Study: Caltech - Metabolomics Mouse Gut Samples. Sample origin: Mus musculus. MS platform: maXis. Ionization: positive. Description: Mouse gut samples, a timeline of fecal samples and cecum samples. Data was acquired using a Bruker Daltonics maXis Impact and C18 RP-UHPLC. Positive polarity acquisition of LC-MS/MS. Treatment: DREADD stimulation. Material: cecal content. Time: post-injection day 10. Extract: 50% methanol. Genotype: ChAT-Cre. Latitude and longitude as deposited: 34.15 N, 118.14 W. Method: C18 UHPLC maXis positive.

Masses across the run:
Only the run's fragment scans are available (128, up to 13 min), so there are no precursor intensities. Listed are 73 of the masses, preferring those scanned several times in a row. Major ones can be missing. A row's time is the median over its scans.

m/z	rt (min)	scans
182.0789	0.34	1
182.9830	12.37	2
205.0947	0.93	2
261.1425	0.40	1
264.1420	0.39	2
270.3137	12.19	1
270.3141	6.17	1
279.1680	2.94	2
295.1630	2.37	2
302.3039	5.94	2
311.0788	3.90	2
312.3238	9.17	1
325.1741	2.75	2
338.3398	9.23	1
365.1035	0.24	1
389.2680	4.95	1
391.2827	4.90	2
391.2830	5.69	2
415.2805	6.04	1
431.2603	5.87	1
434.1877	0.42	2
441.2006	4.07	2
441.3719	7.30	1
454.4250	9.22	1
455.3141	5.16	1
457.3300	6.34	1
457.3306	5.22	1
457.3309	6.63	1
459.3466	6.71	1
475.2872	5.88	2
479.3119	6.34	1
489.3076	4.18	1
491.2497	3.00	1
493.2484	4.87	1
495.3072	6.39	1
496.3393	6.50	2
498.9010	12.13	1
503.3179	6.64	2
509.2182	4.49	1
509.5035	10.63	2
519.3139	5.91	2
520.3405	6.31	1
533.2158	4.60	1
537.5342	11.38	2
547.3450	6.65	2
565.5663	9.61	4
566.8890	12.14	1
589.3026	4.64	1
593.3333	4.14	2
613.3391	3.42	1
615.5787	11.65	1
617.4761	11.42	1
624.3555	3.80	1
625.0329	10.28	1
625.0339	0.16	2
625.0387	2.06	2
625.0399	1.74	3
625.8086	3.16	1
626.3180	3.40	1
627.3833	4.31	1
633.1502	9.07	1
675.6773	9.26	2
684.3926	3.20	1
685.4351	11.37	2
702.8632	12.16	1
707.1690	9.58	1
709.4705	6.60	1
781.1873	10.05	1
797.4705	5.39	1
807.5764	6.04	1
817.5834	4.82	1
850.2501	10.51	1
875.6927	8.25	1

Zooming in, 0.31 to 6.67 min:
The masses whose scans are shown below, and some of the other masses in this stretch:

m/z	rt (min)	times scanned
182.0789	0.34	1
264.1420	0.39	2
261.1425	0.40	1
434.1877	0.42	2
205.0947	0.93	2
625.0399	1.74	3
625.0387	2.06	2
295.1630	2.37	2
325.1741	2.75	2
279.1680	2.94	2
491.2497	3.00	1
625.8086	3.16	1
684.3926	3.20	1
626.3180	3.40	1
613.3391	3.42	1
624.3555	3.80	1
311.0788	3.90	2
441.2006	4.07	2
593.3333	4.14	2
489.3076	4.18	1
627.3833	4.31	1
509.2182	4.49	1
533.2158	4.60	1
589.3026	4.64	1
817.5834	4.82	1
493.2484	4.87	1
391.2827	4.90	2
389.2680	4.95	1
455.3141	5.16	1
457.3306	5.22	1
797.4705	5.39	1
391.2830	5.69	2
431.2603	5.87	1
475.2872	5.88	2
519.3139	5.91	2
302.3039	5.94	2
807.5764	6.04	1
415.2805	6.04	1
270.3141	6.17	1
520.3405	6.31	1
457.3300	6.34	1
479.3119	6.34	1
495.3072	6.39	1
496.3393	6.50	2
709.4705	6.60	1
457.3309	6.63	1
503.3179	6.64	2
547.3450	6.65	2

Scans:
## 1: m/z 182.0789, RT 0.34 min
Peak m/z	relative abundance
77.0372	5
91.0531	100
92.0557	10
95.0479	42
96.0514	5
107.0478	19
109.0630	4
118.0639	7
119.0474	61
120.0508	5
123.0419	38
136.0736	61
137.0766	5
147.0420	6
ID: [M+H]+ of C9H11NO3, probably Tyrosine, NC(Cc1ccc(O)cc1)C(=O)O.
Structure candidates for C9H11NO3 [M+H]+, most likely first:
  0.90 Tyrosine, NC(Cc1ccc(O)cc1)C(=O)O
  0.10 other
Peaks:
  77.0372: C6H5+ phenyl
  91.0531: C7H7+ benzyl/tropylium
  95.0479: C6H7O+ (piece *c1ccc(O)cc1)
  107.0478: C7H7O+ hydroxybenzyl
  109.0630: C7H9O+ (piece *Cc1ccc(O)cc1)
  118.0639: C8H8N+ (loss of CH2O2 + H2O)
  119.0474: C8H7O+ (loss of CH5NO2)
  123.0419: C7H7O2+ (loss of C2H5NO)
  136.0736: C8H10NO+ tyrosine immonium
  147.0420: C9H7O2+ (loss of H2O + NH3)

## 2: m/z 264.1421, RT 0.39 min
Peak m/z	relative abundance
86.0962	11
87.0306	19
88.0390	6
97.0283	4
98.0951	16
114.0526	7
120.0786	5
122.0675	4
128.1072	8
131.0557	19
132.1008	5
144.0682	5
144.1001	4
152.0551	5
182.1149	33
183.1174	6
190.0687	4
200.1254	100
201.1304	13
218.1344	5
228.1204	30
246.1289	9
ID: C11H22NO6+; most likely C11H21NO6 as [M+H]+. No structure assigned. Likely class: Carboxylic acids and derivatives.
Structure candidates for C11H21NO6 [M+H]+, most likely first:
  0.19 CC(C)CC(NCC(=O)C(O)C(O)CO)C(=O)O
  0.16 CC(C)CC(NCC1(O)OCC(O)C1O)C(=O)O (in silico)
  0.65 other
Peaks:
  86.0962: C5H12N+ (loss of C6H10O6)
  88.0390: C3H6NO2+ (loss of C8H16O4)
  97.0283: C5H5O2+
  98.0951: C6H12N+ (loss of C5H10O6)
  114.0526: C5H8NO2+ (loss of C6H14O4)
  120.0786: C8H10N+
  132.1008: C6H14NO2+ (loss of C5H8O4)
  144.1001: C7H14NO2+ (loss of C4H8O4)
  152.0551: C4H10NO5+ (loss of C7H12O)
  182.1149: C10H16NO2+
  190.0687: C7H12NO5+ (loss of C4H10O)
  200.1254: C10H18NO3+ (loss of CH2O2 + H2O)
  218.1344: C10H20NO4+ (loss of CH2O2)
  228.1204: C11H18NO4+ (loss of 2 H2O)
  246.1289: C11H20NO5+ (loss of H2O)

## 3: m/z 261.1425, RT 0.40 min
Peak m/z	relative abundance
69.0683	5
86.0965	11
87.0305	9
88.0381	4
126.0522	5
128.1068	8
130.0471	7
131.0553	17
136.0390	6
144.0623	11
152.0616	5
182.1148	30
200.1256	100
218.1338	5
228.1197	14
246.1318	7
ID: Ion formula probably C11H21N2O5+.
Peaks:
  69.0683: C5H9+ (loss of C6H12N2O5)
  86.0965: C5H12N+ (loss of C6H9NO5)
  88.0381: C3H6NO2+ (loss of C8H15NO3)
  126.0522: C6H8NO2+ (loss of C5H13NO3)
  128.1068: C7H14NO+ (loss of C4H7NO4)
  130.0471: C5H8NO3+ (loss of C6H13NO2)
  136.0390: C7H6NO2+
  182.1148: C10H16NO2+ (loss of CH5NO3)
  200.1256: C10H18NO3+ (loss of CH3NO2)

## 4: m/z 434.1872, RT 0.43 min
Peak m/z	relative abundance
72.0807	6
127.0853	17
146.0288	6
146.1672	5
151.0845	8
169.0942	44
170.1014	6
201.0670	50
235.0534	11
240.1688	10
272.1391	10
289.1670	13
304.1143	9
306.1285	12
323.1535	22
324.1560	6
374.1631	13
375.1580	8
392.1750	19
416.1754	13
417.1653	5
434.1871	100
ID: C17H32N5O4S2+; most likely C17H31N5O4S2 as [M+H]+. No structure assigned.
Peaks:
  72.0807: C4H10N+
  127.0853: C6H11N2O+
  151.0845: C8H11N2O+
  170.1014: C6H12N5O+
  240.1688: C12H22N3O2+ (loss of C5H10N2O2S2)
  289.1670: C12H25N4O2S+ (loss of C5H7NO2S)
  304.1143: C12H22N3O2S2+ (loss of C5H10N2O2)
  306.1285: C12H24N3O2S2+ (loss of C5H8N2O2)
  323.1535: C12H27N4O2S2+ (loss of C5H5NO2)
  374.1631: C15H28N5O2S2+ (loss of C2H4O2)
  392.1750: C15H30N5O3S2+ (loss of C2H2O)
  416.1754: C17H30N5O3S2+ (loss of H2O)
  434.1871: C17H32N5O4S2+ (precursor)

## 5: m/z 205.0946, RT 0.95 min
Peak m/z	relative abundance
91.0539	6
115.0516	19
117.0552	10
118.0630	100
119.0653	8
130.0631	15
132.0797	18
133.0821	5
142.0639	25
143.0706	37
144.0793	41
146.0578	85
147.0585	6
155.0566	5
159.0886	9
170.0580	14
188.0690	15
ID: [M+H]+ of C11H12N2O2, probably Tryptophan, NC(Cc1c[nH]c2ccccc12)C(=O)O. Likely class: Indoles and derivatives.
Structure candidates for C11H12N2O2 [M+H]+, most likely first:
  0.72 Tryptophan, NC(Cc1c[nH]c2ccccc12)C(=O)O
  0.28 other
Peaks:
  91.0539: C7H7+ (loss of C4H6N2O2)
  115.0516: C9H7+ (loss of C2H6N2O2)
  118.0630: C8H8N+ (piece *c1c[nH]c2ccccc12)
  130.0631: C9H8N+ indolylmethyl (quinolinium)
  132.0797: C9H10N+ (piece *Cc1c[nH]c2ccccc12)
  142.0639: C10H8N+ (loss of CH5NO2)
  144.0793: C10H10N+ (loss of CH3NO2)
  146.0578: C9H8NO+ (loss of C2H5NO)
  159.0886: C10H11N2+ tryptophan immonium
  170.0580: C11H8NO+ (loss of H2O + NH3)
  188.0690: C11H10NO2+ (loss of NH3)

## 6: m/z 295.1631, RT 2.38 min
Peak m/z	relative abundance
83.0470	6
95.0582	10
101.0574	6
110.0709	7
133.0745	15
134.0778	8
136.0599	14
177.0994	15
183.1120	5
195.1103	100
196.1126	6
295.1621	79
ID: Ion formula probably C15H23N2O4+.
Peaks:
  83.0470: C5H7O+
  95.0582: C5H7N2+
  101.0574: C5H9O2+ (loss of C10H14N2O2)
  133.0745: C8H9N2+ (loss of C7H14O4)
  136.0599: C4H10NO4+ (loss of C11H13N)
  177.0994: C10H13N2O+ (loss of C5H10O3)
  183.1120: C9H15N2O2+ (loss of C6H8O2)
  195.1103: C10H15N2O2+ (loss of C5H8O2)
  295.1621: C15H23N2O4+ (precursor)

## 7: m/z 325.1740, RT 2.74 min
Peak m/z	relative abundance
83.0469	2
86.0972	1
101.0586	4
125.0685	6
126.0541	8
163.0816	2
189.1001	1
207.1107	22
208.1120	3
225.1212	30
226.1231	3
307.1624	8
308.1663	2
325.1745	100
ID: Precursor loses H2O to 307.1624. Tentative formulas, best first: C16H25N2O5+ 0.76. Top candidate: [M+H]+ of C16H24N2O5. Assuming C16H25N2O5+: fragment formulas: 307.1624 C16H23N2O4+, 225.1212 C11H17N2O3+, 207.1107 C11H15N2O2+, 189.1001 C11H13N2O+, 126.0541 C6H8NO2+, 125.0685 C6H9N2O+, 101.0586 C5H9O2+, 83.0469 C5H7O+. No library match.

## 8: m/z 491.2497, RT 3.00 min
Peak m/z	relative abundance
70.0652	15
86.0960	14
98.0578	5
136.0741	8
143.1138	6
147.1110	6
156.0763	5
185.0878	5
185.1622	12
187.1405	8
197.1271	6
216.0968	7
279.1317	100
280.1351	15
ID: Low-mass fragments fit 86.0960 C5H12N+, 70.0652 C4H8N+. No formula scored well. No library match.

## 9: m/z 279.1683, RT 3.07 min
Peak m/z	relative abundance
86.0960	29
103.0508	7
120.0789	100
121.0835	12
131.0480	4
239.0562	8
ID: Tentatively H-Phe-Leu-OH, CC(C)CC(NC(=O)C(N)Cc1ccccc1)C(=O)O or a related isomer (C15H22N2O3, [M+H]+). Likely class: Carboxylic acids and derivatives.
Peaks:
  86.0960: C5H12N+ (loss of C10H11NO3)
  120.0789: C8H10N+ (loss of C7H13NO3)
  131.0480: C9H7O+ (loss of C6H16N2O2)

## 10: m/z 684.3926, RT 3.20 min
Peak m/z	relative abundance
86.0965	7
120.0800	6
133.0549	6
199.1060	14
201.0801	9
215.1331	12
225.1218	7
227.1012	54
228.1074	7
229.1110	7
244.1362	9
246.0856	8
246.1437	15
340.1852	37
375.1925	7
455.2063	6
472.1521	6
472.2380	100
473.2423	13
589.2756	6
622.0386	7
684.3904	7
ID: C31H54N7O10+; most likely C31H53N7O10 as [M+H]+. No structure assigned. Likely class: Carboxylic acids and derivatives.
Peaks:
  86.0965: C5H12N+
  120.0800: C8H10N+
  199.1060: C9H15N2O3+
  225.1218: C11H17N2O3+
  229.1110: C5H17N4O6+
  246.0856: C12H12N3O3+
  472.2380: C20H34N5O8+
  684.3904: C31H54N7O10+ (precursor)

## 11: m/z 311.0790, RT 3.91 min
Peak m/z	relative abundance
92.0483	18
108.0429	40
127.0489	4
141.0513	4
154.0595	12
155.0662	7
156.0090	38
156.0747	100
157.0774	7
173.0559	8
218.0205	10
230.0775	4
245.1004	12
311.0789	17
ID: [M+H]+ of C12H14N4O4S, probably Sulfadimethoxine, COc1cc(NS(=O)(=O)c2ccc(N)cc2)nc(OC)n1. Likely class: Benzene and substituted derivatives.
Structure candidates for C12H14N4O4S [M+H]+, most likely first:
  0.79 Sulfadimethoxine, COc1cc(NS(=O)(=O)c2ccc(N)cc2)nc(OC)n1
  0.09 sulphamoprine, COc1cc(OC)nc(NS(=O)(=O)c2ccc(N)cc2)n1
  0.05 Sulfadoxine, COc1ncnc(NS(=O)(=O)c2ccc(N)cc2)c1OC
  0.07 other
Peaks:
  92.0483: C6H6N+ (piece *c1ccc(N)cc1)
  108.0429: C6H6NO+
  127.0489: C5H7N2O2+ (loss of C7H8N2O2S)
  154.0595: C6H8N3O2+ (piece *Nc1cc(OC)nc(OC)n1)
  156.0090: C6H6NO2S+ (piece *S(=O)(=O)c1ccc(N)cc1)
  156.0747: C6H10N3O2+ (piece *Nc1cc(OC)nc(OC)n1)
  218.0205: C6H8N3O4S+ (piece *S(=O)(=O)Nc1cc(OC)nc(OC)n1)
  245.1004: C12H13N4O2+ (loss of H2O2S)
  311.0789: C12H15N4O4S+ (precursor)

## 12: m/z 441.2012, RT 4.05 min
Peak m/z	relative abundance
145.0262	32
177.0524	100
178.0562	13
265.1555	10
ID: Formula C24H28N2O6, ion [M+H]+. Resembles Diferuloyl putrescine (COc1cc(C=CC(=O)NCCCCNC(=O)C=Cc2ccc(O)c(OC)c2)ccc1O) but not peak for peak; possibly an isomer. (Benzenoids > Phenols).
Peaks:
  145.0262: C9H5O2+
  177.0524: C10H9O3+
  265.1555: C19H21O+ (loss of C5H8N2O5)

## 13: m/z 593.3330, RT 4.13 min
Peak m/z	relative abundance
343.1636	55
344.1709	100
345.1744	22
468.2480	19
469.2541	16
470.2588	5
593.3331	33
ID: C33H45N4O6+; most likely C33H44N4O6 as [M+H]+. No structure assigned. Likely class: Tetrapyrroles and derivatives.
Structure candidates for C33H44N4O6 [M+H]+, most likely first:
  0.16 CCC1=C(C)C(Cc2[nH]c(C=C3N=C(CC4NC(=O)C(C)C4CC)C(C)=C3CCC(=O)O)c(CCC(=O)O)c2C)NC1=O (in silico)
  0.84 other
Peaks:
  344.1709: C22H22N3O+
  469.2541: C28H37O6+ (loss of C5H8N4)
  593.3331: C33H45N4O6+ (precursor)

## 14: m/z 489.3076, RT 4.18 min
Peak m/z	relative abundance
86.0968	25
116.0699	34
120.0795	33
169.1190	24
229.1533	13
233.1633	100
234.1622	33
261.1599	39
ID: The ion is C26H41N4O5+. Likely class: Polypeptides.
Peaks:
  86.0968: C5H12N+
  116.0699: C5H10NO2+
  120.0795: C8H10N+
  229.1533: C11H21N2O3+
  233.1633: C14H21N2O+
  261.1599: C20H21+

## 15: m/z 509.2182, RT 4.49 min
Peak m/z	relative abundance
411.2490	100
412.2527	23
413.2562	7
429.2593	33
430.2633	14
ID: C24H38NaO8S+; most likely C24H38O8S as [M+Na]+. No structure assigned. Likely class: Steroids and steroid derivatives.
Structure candidates for C24H38O8S [M+Na]+, most likely first:
  0.13 CC(CCC(=O)O)C1CCC2C3C(O)CC4CC(OS(=O)(=O)O)CCC4(C)C3CC(=O)C12C (in silico)
  0.13 CC(CCC(=O)O)C1CCC2C3C(OS(=O)(=O)O)CC4CC(=O)CCC4(C)C3CC(O)C12C
  0.03 CC(CCC(=O)O)C1CCC2C3C(=O)CC4CC(O)CCC4(C)C3CC(OS(=O)(=O)O)C12C (in silico)
  0.71 other
Peaks:
  411.2490: C24H36NaO4+ (loss of H2O4S)
  429.2593: C24H38NaO5+ (loss of SO3)

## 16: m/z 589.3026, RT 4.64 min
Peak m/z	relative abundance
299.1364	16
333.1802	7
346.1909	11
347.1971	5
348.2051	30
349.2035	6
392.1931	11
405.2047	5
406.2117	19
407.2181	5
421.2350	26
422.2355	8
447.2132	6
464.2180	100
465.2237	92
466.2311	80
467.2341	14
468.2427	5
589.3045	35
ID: C33H41N4O6+; most likely C33H40N4O6 as [M+H]+. No structure assigned. Likely class: Tetrapyrroles and derivatives.
Structure candidates for C33H40N4O6 [M+H]+, most likely first:
  0.13 CC=C1C(=CC2=NC(=Cc3[nH]c(CC4NC(=O)C(CC)=C4C)c(C)c3CCC(=O)O)C(CCC(=O)O)=C2C)NC(=O)C1C (in silico)
  0.87 other
Peaks:
  299.1364: C17H19N2O3+
  348.2051: C22H26N3O+
  349.2035: C14H29N4O6+
  447.2132: C28H31O5+ (loss of C5H10N4O)
  464.2180: C31H30NO3+
  465.2237: C28H33O6+ (loss of C5H8N4)
  468.2427: C26H34N3O5+ (loss of C7H7NO)

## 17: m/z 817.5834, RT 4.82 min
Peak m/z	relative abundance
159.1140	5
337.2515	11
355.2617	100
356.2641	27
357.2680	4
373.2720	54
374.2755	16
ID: The ion is C48H81O10+. Likely class: Steroids and steroid derivatives.
Peaks:
  159.1140: C12H15+
  337.2515: C24H33O+
  355.2617: C24H35O2+
  373.2720: C24H37O3+

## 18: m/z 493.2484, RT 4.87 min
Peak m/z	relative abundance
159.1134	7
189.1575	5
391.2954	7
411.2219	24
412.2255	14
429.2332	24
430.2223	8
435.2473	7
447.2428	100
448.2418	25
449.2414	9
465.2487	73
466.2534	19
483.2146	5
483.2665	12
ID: Precursor loses CO to 465.2487, CH2O2 to 447.2428, CH2O2 + H2O to 429.2332. No formula scored well. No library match.

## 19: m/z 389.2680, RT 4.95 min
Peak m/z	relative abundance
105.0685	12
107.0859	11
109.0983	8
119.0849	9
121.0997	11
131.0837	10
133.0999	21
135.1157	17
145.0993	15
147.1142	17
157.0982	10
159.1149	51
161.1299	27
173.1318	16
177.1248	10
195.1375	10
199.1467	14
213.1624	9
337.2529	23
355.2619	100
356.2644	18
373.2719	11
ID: The ion is C24H37O4+.
Peaks:
  105.0685: C8H9+
  107.0859: C8H11+
  119.0849: C9H11+
  121.0997: C9H13+
  131.0837: C10H11+
  133.0999: C10H13+
  135.1157: C10H15+
  145.0993: C11H13+
  147.1142: C11H15+
  157.0982: C12H13+
  159.1149: C12H15+
  161.1299: C12H17+
  173.1318: C13H17+
  177.1248: C12H17O+
  195.1375: C12H19O2+ (loss of C12H18O2)
  199.1467: C15H19+ (loss of C9H18O4)
  213.1624: C16H21+ (loss of C8H16O4)

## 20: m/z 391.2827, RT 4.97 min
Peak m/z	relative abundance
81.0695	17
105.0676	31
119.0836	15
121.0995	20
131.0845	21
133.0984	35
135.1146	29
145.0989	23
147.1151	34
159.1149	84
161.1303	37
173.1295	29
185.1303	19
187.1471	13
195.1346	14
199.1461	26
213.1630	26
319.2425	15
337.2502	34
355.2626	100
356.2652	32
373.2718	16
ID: C24H39O4+; most likely C24H38O4 as [M+H]+. No structure assigned. Likely class: Steroids and steroid derivatives.
Structure candidates, most likely first:
  0.16 CC(CCC(=O)O)C1CCC2C3CC(=O)C4CC(O)CCC4(C)C3CCC12C as [M+H]+
  0.06 3beta,7beta-Dihydroxychol-5-en-24-oic Acid, CC(CCC(=O)O)C1CCC2C3C(O)C=C4CC(O)CCC4(C)C3CCC12C as [M+H]+
  0.04 Muricholic acid, CC(CCC(=O)O)C1CCC2C3C(O)C(O)C4CC(O)CCC4(C)C3CCC12C as [M+H-H2O]+
  0.04 12alpha-hydroxy-3-oxo-5beta-cholan-24-oate, CC(CCC(=O)O)C1CCC2C3CCC4CC(=O)CCC4(C)C3CC(O)C12C as [M+H]+
  0.70 other
Peaks:
  81.0695: C6H9+
  105.0676: C8H9+
  119.0836: C9H11+
  121.0995: C9H13+
  131.0845: C10H11+
  133.0984: C10H13+
  135.1146: C10H15+
  145.0989: C11H13+
  147.1151: C11H15+
  159.1149: C12H15+
  161.1303: C12H17+
  173.1295: C13H17+
  185.1303: C14H17+
  187.1471: C14H19+
  195.1346: C12H19O2+ (loss of C12H20O2)
  199.1461: C15H19+ (loss of C9H20O4)
  213.1630: C16H21+ (loss of C8H18O4)
  337.2502: C24H33O+ (loss of 3 H2O)
  355.2626: C24H35O2+ (loss of 2 H2O)
  373.2718: C24H37O3+ (loss of H2O)

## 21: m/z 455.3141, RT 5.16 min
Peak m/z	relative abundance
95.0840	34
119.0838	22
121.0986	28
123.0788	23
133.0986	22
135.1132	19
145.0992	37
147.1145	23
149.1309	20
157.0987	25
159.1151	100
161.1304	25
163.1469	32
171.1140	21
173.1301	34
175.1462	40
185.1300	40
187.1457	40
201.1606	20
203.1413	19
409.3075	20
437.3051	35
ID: The ion is C29H43O4+.
Peaks:
  95.0840: C7H11+
  119.0838: C9H11+
  121.0986: C9H13+
  123.0788: C8H11O+
  133.0986: C10H13+
  145.0992: C11H13+
  147.1145: C11H15+
  149.1309: C11H17+
  157.0987: C12H13+
  159.1151: C12H15+
  161.1304: C12H17+
  163.1469: C12H19+
  171.1140: C13H15+
  173.1301: C13H17+
  175.1462: C13H19+
  185.1300: C14H17+
  187.1457: C14H19+
  201.1606: C15H21+
  203.1413: C14H19O+
  409.3075: C28H41O2+ (loss of CH2O2)

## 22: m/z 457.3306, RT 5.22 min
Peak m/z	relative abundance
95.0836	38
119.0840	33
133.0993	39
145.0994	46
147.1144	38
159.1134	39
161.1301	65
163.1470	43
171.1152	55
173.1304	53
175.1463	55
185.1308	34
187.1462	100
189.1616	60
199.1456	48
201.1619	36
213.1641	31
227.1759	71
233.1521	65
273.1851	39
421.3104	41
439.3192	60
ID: Level 3: related to the [M+H-2H2O]+ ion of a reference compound, CC(CCC(=O)O)C1CCC2C3C(O)C(C)C4CC(O)CCC4(C)C3CC(O)C12C, with +C4H6O (+70.0419 Da). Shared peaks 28, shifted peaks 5. Ion formula C29H45O4+. The formula is firmer than the structure.
Peaks:
  95.0836: C7H11+
  119.0840: C9H11+
  133.0993: C10H13+
  145.0994: C11H13+
  147.1144: C11H15+
  161.1301: C12H17+
  171.1152: C13H15+
  173.1304: C13H17+
  175.1463: C13H19+
  185.1308: C14H17+
  187.1462: C14H19+
  189.1616: C14H21+
  199.1456: C15H19+
  201.1619: C15H21+
  227.1759: C17H23+
  439.3192: C29H43O3+ (loss of H2O)

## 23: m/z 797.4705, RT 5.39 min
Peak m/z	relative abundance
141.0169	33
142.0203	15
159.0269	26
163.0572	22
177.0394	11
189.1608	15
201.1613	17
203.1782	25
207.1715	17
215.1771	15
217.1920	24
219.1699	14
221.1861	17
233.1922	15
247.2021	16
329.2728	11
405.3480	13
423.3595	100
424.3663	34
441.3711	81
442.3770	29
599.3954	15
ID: Tentatively Soyasaponin III, CC1(C)CC(O)C2(C)CCC3(C)C(=CCC4C5(C)CCC(OC6OC(C(=O)O)C(O)C(O)C6OC6OC(CO)C(O)C(O)C6O)C(C)(CO)C5CCC43C)C2C1 or a related isomer (C42H68O14, [M+H]+). Likely class: Prenol lipids.
Peaks:
  141.0169: C6H5O4+
  159.0269: C6H7O5+
  163.0572: C6H11O5+
  189.1608: C14H21+
  201.1613: C15H21+
  203.1782: C15H23+
  207.1715: C14H23O+
  215.1771: C16H23+
  217.1920: C16H25+
  219.1699: C15H23O+
  221.1861: C15H25O+
  247.2021: C17H27O+
  405.3480: C30H45+
  423.3595: C30H47O+
  441.3711: C30H49O2+
  599.3954: C29H59O12+ (loss of C13H10O2)

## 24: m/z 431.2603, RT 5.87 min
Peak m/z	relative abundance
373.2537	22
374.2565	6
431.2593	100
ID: C20H40NaO8+; most likely C20H40O8 as [M+Na]+. No structure assigned. Likely class: Carboxylic acids and derivatives.
Structure candidates for C20H40O8 [M+Na]+, most likely first:
  0.46 CCCCCCCCOCCOCCOCCOCCOCCOCC(=O)O
  0.54 other

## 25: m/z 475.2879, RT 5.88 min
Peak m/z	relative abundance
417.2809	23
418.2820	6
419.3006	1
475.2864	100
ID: C22H44NaO9+; most likely C22H44O9 as [M+Na]+. No structure assigned. A better scan would help confirm this.
Structure candidates for C22H44O9 [M+Na]+, most likely first:
  0.33 CCCCCCCCOCCOCCOCCOCCOCCOCCOCC(=O)O
  0.67 other

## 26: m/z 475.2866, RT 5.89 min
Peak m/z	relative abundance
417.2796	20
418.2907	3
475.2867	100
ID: C22H44NaO9+; most likely C22H44O9 as [M+Na]+. No structure assigned.
Structure candidates for C22H44O9 [M+Na]+, most likely first:
  0.46 CCCCCCCCOCCOCCOCCOCCOCCOCCOCC(=O)O
  0.54 other

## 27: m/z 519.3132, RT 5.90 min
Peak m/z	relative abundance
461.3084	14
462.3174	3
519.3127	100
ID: [M+Na]+ of C24H48O10; best candidate, uncertain: CCCCCCCCOCCOCCOCCOCCOCCOCCOCCOCC(=O)O. Likely class: Carboxylic acids and derivatives.
Structure candidates for C24H48O10 [M+Na]+, most likely first:
  0.60 CCCCCCCCOCCOCCOCCOCCOCCOCCOCCOCC(=O)O
  0.40 other
Peaks:
  461.3084: C24H45O8+
  519.3127: C24H48NaO10+ (precursor)

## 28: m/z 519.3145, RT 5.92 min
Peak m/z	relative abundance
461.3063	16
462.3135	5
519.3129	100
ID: [M+Na]+ of C24H48O10; best candidate, uncertain: CCCCCCCCOCCOCCOCCOCCOCCOCCOCCOCC(=O)O. Likely class: Carboxylic acids and derivatives.
Structure candidates for C24H48O10 [M+Na]+, most likely first:
  0.60 CCCCCCCCOCCOCCOCCOCCOCCOCCOCCOCC(=O)O
  0.40 other

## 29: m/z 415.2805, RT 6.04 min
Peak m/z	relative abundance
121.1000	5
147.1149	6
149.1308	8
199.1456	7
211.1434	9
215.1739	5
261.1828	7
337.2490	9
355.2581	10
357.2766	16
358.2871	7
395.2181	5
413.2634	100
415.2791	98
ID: The ion is C24H40NaO4+.

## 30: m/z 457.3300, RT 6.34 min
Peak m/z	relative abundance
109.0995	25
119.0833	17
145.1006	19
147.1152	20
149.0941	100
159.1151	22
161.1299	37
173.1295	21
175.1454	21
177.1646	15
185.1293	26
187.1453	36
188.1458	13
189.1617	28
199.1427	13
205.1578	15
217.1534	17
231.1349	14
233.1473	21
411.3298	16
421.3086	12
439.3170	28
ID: C29H45O4+; most likely C29H44O4 as [M+H]+. No structure assigned.
Structure candidates for C29H44O4 [M+H]+, most likely first:
  0.11 30-Norhederagenin, C=C1CCC2(C(=O)O)CCC3(C)C(=CCC4C5(C)CCC(O)C(C)(CO)C5CCC43C)C2C1
  0.04 CC(C)=CCCC1=C2C(CC3(C)C2CC(O)C2C4(C)CCC(O)C(C)C4CCC23C)OC1=O
  0.85 other
Peaks:
  109.0995: C8H13+
  119.0833: C9H11+
  145.1006: C11H13+
  147.1152: C11H15+
  149.0941: C10H13O+
  159.1151: C12H15+
  161.1299: C12H17+
  173.1295: C13H17+
  175.1454: C13H19+
  185.1293: C14H17+
  187.1453: C14H19+
  189.1617: C14H21+
  205.1578: C14H21O+
  231.1349: C15H19O2+
  421.3086: C29H41O2+ (loss of 2 H2O)
  439.3170: C29H43O3+ (loss of H2O)

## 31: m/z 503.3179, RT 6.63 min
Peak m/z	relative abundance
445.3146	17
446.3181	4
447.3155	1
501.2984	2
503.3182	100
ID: Ion formula probably C24H48NaO9+.
Structure candidates for C24H48O9 [M+Na]+, most likely first:
  0.43 CCCCCCCCCCOCCOCCOCCOCCOCCOCCOCC(=O)O
  0.57 other
Peaks:
  445.3146: C24H45O7+
  503.3182: C24H48NaO9+ (precursor)

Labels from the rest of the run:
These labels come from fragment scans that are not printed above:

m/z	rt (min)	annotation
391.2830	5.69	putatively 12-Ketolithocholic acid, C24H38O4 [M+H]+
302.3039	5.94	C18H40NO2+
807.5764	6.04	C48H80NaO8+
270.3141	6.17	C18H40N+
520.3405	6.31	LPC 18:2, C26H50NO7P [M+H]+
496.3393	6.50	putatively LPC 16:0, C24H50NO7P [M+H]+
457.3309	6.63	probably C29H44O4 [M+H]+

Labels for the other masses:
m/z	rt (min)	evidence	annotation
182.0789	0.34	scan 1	likely Tyrosine, C9H11NO3 [M+H]+
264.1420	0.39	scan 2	probably C11H21NO6 [M+H]+
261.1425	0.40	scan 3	tentatively C11H21N2O5+
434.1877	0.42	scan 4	probably C17H31N5O4S2 [M+H]+
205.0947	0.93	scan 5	likely Tryptophan, C11H12N2O2 [M+H]+
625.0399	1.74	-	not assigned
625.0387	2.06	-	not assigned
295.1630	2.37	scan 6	tentatively C15H23N2O4+
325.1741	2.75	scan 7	not assigned
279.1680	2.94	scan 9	tentatively H-Phe-Leu-OH or an isomer, C15H22N2O3 [M+H]+
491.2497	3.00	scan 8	not assigned
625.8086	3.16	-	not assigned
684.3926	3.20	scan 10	probably C31H53N7O10 [M+H]+
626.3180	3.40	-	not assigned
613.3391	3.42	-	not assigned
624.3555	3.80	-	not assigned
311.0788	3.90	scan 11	likely Sulfadimethoxine, C12H14N4O4S [M+H]+, often an added standard
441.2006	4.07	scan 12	tentatively Diferuloyl putrescine or an isomer, C24H28N2O6 [M+H]+
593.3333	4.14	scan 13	probably C33H44N4O6 [M+H]+
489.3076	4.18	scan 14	C26H41N4O5+
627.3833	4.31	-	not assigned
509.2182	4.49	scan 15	probably C24H38O8S [M+Na]+
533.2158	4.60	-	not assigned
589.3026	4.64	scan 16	probably C33H40N4O6 [M+H]+
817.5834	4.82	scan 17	C48H81O10+
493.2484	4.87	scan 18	not assigned
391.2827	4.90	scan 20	probably C24H38O4 [M+H]+
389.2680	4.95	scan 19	C24H37O4+
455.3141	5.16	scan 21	C29H43O4+
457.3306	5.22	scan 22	C29H45O4+
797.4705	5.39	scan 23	tentatively Soyasaponin III or an isomer, C42H68O14 [M+H]+
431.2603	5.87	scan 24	probably C20H40O8 [M+Na]+
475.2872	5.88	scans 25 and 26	probably C22H44O9 [M+Na]+
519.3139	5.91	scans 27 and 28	tentatively CCCCCCCCOCCOCCOCCOCCOCCOCCOCCOCC(=O)O, C24H48O10 [M+Na]+, usually a lab contaminant
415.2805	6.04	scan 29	probably C24H40NaO4+
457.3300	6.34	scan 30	probably C29H44O4 [M+H]+
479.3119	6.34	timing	probably [M+Na]+ of the molecule that gives 457.3300 (C29H44O4)
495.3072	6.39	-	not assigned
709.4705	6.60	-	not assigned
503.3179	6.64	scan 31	tentatively C24H48NaO9+
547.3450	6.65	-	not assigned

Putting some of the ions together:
- At 6.34 min, 2 masses probably come from one molecule, C29H44O4: 457.3300 [M+H]+ and 479.3119 [M+Na]+.